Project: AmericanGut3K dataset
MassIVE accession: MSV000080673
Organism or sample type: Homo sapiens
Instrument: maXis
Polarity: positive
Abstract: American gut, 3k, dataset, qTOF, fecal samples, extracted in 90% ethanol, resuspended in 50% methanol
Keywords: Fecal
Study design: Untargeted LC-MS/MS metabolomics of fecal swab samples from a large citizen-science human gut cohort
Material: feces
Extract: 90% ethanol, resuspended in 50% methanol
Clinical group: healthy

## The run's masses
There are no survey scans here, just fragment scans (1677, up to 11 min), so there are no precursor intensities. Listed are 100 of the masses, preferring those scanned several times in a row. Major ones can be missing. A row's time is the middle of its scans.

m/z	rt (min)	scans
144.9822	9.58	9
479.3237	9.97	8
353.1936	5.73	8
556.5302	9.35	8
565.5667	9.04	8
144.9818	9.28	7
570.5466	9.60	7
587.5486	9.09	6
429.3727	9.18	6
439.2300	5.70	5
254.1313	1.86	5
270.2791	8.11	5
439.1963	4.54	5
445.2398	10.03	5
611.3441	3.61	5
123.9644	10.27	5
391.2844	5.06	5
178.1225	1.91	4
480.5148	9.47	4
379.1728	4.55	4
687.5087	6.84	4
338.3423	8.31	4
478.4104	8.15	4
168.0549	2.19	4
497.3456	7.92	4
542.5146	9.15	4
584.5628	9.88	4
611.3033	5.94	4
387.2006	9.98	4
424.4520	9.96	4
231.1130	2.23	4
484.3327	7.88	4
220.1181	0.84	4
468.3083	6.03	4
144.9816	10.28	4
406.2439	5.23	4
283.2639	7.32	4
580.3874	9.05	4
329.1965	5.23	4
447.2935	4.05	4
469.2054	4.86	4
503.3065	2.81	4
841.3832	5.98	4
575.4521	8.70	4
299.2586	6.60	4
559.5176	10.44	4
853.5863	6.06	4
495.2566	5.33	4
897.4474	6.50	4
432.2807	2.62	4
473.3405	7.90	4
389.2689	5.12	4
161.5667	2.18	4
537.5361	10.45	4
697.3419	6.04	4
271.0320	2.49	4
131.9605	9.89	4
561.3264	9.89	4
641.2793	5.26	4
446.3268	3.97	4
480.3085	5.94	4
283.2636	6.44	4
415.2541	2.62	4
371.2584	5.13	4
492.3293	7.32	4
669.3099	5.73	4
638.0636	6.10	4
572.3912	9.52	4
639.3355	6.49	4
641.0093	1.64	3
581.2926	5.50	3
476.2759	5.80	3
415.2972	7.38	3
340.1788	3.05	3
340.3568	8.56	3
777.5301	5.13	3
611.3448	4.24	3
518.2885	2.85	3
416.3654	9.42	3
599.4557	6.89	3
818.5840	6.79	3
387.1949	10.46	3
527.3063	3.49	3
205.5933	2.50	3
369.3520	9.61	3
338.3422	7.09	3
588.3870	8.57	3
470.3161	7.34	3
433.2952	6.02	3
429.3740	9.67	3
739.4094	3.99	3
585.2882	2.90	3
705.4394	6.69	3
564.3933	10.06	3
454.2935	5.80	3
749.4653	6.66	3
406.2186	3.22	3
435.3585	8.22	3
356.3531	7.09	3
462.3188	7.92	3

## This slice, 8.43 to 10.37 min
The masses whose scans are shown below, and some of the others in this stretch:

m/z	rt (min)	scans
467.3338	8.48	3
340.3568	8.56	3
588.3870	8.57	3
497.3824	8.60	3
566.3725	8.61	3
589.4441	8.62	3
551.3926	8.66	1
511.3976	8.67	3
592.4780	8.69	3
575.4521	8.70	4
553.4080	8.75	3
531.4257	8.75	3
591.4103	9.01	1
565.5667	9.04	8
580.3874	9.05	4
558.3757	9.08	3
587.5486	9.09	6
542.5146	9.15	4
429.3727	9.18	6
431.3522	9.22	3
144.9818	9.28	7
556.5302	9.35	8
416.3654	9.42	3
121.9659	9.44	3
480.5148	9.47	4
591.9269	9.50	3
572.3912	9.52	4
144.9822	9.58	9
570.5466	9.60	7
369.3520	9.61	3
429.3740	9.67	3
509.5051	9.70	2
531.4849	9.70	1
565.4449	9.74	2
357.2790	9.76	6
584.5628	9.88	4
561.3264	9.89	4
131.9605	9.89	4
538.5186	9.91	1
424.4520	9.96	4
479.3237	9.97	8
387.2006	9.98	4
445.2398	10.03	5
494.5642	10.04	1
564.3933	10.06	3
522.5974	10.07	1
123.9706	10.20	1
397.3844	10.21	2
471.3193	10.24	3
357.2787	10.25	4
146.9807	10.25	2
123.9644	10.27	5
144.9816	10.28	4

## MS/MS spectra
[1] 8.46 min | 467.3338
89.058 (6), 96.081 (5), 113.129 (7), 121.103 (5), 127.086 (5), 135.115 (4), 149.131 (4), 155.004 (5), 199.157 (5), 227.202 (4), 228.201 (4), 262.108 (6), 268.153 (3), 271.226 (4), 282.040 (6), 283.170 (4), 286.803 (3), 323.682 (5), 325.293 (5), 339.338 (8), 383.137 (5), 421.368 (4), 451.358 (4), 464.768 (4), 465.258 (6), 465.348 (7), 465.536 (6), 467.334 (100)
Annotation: Ion formula probably C27H47O6+. This scan alone may not settle the call.

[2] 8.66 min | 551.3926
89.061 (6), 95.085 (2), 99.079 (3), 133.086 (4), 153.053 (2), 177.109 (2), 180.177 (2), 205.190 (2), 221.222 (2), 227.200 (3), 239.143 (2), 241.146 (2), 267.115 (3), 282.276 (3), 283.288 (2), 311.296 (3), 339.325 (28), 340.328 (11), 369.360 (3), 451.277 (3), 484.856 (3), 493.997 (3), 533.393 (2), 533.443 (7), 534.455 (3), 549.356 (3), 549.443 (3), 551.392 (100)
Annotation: Fragments with one fitting formula: 133.086 C6H13O3+, 95.085 C7H11+, 89.061 C4H9O2+. Commonly read as 89.061 (polyethylene glycol unit), though other structures fit. No formula scored well. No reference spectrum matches.

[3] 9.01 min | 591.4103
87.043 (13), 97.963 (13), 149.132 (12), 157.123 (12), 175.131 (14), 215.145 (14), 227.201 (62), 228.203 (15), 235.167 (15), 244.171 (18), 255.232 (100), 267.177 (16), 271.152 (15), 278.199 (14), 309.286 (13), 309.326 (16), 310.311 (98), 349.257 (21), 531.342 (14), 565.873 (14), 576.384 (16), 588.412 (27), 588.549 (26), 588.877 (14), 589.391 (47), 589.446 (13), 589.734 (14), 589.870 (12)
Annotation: Fragments with one fitting formula: 149.132 C11H17+, 87.043 C4H7O2+. No formula scored well. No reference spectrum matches.

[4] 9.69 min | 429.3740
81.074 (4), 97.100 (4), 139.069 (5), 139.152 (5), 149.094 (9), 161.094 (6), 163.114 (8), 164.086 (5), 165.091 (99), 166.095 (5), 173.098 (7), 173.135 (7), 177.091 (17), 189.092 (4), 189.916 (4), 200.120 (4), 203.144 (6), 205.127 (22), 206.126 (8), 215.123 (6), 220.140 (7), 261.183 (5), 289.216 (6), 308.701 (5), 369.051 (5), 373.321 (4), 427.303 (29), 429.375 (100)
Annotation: Ion formula C29H49O2+; adduct and structure open. This scan alone may not settle the call. Confidence 0.96.
Assigned peaks:
  97.100 C7H13+
  165.091 C10H13O2+
  177.091 C11H13O2+
  189.092 C12H13O2+
  289.216 C19H29O2+ (C10H20 lost)
  429.375 precursor

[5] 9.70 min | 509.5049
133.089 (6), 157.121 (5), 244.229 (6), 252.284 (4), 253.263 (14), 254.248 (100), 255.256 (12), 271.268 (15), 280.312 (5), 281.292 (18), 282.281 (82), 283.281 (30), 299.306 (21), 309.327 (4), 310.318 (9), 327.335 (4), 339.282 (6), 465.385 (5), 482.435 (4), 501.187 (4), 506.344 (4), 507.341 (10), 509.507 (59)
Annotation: Ion formula probably C32H65N2O2+. This scan alone may not settle the call. Confidence 0.80.
Assigned peaks:
  253.263 C16H33N2+
  254.248 C16H32NO+
  299.306 C18H39N2O+
  309.327 C20H41N2+
  327.335 C20H43N2O+ (C12H22O lost)
  509.507 precursor

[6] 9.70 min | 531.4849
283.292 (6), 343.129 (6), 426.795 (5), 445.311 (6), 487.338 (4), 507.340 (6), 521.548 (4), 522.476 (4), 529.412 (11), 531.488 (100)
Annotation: Ion formula probably C32H64N2NaO2+. This ion alone may not settle the call.

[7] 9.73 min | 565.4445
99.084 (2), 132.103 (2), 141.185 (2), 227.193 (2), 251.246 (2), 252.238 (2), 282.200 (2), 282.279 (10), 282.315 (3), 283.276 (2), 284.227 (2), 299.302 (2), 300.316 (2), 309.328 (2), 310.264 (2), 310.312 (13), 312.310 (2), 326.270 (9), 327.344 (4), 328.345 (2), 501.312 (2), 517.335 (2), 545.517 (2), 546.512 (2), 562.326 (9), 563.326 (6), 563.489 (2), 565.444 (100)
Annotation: Ion formula probably C32H62NaO6+. This ion alone may not settle the call.

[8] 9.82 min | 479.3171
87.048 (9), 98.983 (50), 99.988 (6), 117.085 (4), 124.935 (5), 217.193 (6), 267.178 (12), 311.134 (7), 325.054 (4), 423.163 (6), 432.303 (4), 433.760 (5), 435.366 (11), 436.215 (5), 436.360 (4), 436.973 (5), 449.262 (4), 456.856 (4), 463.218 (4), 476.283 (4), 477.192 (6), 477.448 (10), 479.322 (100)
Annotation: Ion formula probably C28H47O4S+. This scan alone may not settle the call.

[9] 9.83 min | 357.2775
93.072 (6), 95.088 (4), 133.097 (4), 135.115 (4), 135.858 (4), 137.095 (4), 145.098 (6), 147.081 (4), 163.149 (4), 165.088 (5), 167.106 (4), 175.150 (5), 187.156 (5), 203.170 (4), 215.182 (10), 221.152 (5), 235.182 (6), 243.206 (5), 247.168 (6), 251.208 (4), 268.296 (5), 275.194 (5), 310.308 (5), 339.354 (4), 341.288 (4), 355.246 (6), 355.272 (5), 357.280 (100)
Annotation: Ion formula C24H37O2+; adduct and structure open. This scan alone may not settle the call.

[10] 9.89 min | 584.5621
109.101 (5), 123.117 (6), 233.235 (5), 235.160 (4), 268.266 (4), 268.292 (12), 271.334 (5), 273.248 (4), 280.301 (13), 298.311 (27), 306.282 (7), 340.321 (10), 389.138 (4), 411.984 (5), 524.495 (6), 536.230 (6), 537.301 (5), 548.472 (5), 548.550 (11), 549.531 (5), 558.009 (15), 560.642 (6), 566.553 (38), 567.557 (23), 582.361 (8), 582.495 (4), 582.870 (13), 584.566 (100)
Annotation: Losses from the precursor: H2O to 566.553. Tentative formulas, best first: C36H74NO4+, score 0.93. The first would be C36H73NO4 as [M+H]+. Under C36H74NO4+: fragment formulas: 566.553 C36H72NO3+, 340.321 C21H42NO2+, 298.311 C19H40NO+, 280.301 C19H38N+, 123.117 C9H15+, 109.101 C8H13+. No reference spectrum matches.

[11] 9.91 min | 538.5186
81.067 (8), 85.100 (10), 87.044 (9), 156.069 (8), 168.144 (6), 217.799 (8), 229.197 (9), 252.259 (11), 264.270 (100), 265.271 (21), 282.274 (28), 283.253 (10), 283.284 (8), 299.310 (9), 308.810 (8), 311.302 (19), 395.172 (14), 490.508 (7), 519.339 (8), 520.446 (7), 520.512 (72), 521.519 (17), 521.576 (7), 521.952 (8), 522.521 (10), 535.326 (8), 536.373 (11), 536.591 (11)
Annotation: Ion formula C34H68NO3+; adduct and structure open. This scan alone may not settle the call.

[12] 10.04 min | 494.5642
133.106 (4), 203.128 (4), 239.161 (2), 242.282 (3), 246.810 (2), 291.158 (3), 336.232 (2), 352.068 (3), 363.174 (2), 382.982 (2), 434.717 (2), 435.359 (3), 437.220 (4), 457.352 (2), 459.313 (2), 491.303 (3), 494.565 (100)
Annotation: Ion formula probably C34H72N+. This scan alone may not settle the call.

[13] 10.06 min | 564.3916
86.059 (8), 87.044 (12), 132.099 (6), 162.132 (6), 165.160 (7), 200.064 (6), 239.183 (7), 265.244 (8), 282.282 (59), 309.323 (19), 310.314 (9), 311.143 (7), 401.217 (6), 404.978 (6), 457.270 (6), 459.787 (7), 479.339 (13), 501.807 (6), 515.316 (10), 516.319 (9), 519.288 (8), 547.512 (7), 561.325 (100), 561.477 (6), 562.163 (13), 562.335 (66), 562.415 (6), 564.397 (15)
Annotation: Fragments with one fitting formula: 87.044 C4H7O2+, 86.059 C4H8NO+. No formula scored well. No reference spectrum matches.

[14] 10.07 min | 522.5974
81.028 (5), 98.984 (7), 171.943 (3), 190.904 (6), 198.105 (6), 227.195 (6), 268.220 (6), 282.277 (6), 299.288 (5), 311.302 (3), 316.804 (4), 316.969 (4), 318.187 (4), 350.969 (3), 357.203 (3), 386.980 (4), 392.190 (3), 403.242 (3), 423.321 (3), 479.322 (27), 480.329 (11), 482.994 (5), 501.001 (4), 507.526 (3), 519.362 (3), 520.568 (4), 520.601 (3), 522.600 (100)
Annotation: Ion formula probably C36H76N+.

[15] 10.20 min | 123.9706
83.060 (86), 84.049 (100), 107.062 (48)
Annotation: Reads as inorganic or metal-containing ion. This scan alone may not settle the call. Confidence 0.56.

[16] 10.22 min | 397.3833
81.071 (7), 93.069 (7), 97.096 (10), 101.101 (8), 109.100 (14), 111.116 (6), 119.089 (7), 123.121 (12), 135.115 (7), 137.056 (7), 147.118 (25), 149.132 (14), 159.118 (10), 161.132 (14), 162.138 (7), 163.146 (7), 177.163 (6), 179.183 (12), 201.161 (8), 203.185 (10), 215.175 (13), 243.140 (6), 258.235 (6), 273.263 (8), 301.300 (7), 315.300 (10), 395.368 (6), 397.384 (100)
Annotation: Ion formula C29H49+; adduct and structure open.

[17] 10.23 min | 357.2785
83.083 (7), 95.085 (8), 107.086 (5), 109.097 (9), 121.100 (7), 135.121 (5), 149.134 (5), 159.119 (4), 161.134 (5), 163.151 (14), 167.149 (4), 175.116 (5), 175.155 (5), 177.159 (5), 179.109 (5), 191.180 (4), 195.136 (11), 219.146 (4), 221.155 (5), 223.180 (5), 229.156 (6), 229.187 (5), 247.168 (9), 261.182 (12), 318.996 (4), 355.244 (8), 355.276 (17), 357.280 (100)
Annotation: Ion formula probably C24H37O2+.

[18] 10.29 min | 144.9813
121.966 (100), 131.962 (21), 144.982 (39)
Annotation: Reads as inorganic or metal-containing ion. Confidence 0.80.

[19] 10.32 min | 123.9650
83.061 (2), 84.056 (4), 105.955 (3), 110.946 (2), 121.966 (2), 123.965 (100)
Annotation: Reads as inorganic or metal-containing ion. This scan alone may not settle the call. Confidence 0.62.

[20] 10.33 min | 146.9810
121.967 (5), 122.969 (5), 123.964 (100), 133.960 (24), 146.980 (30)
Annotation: Reads as inorganic or metal-containing ion. Confidence 0.80.

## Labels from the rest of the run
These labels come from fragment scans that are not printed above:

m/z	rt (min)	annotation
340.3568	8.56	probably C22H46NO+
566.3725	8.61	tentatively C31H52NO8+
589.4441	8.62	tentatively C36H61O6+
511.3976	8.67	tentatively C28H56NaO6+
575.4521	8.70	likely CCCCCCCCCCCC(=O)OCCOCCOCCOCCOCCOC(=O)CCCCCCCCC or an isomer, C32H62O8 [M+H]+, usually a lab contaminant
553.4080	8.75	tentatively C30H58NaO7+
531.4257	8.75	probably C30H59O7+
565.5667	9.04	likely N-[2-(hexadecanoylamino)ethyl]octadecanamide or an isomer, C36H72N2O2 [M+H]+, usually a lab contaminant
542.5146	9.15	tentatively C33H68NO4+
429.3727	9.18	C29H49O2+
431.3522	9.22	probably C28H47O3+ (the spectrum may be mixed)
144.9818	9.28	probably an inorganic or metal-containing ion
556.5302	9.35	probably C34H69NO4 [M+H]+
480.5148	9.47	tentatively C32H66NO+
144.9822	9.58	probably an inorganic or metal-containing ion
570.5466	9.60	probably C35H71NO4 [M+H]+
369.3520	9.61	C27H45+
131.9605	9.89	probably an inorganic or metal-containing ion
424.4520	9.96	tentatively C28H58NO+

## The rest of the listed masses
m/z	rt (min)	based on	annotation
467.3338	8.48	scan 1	tentatively C27H47O6+
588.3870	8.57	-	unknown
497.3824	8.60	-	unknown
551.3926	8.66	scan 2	unknown
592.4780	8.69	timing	probably [M+NH4]+ of the molecule that gives 575.4521 (C32H62O8), usually a lab contaminant
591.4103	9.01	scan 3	unknown
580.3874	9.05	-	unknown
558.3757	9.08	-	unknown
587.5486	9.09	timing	probably [M+Na]+ of the molecule that gives 565.5667 (likely N-[2-(hexadecanoylamino)ethyl]octadecanamide or an isomer), usually a lab contaminant
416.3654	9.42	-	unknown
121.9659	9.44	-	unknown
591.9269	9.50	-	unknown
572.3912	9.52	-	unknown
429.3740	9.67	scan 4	probably C29H49O2+
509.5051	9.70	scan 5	tentatively C32H65N2O2+
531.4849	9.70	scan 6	tentatively C32H64N2NaO2+
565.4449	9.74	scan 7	tentatively C32H62NaO6+
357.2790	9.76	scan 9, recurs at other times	probably C24H37O2+ (perhaps background, or a peak's tail)
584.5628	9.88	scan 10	unknown
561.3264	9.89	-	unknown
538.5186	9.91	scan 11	probably C34H68NO3+
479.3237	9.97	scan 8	tentatively C28H47O4S+
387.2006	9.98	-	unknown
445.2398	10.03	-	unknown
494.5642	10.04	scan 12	tentatively C34H72N+
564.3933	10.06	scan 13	unknown
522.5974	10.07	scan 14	tentatively C36H76N+
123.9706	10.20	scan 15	probably an inorganic or metal-containing ion
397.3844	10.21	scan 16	probably C29H49+
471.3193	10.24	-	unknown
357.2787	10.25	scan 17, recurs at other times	tentatively C24H37O2+ (perhaps background, or a peak's tail)
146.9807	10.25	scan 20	probably an inorganic or metal-containing ion
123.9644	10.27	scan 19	probably an inorganic or metal-containing ion
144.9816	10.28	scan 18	probably an inorganic or metal-containing ion

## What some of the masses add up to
- At 8.70 min, 2 masses probably come from one molecule, likely CCCCCCCCCCCC(=O)OCCOCCOCCOCCOCCOC(=O)CCCCCCCCC or an isomer (C32H62O8), usually a lab contaminant: 575.4521 [M+H]+ and 592.4780 [M+NH4]+.
- At 9.04 min, 2 masses probably come from one molecule, likely N-[2-(hexadecanoylamino)ethyl]octadecanamide or an isomer (C36H72N2O2), usually a lab contaminant: 565.5667 [M+H]+ and 587.5486 [M+Na]+.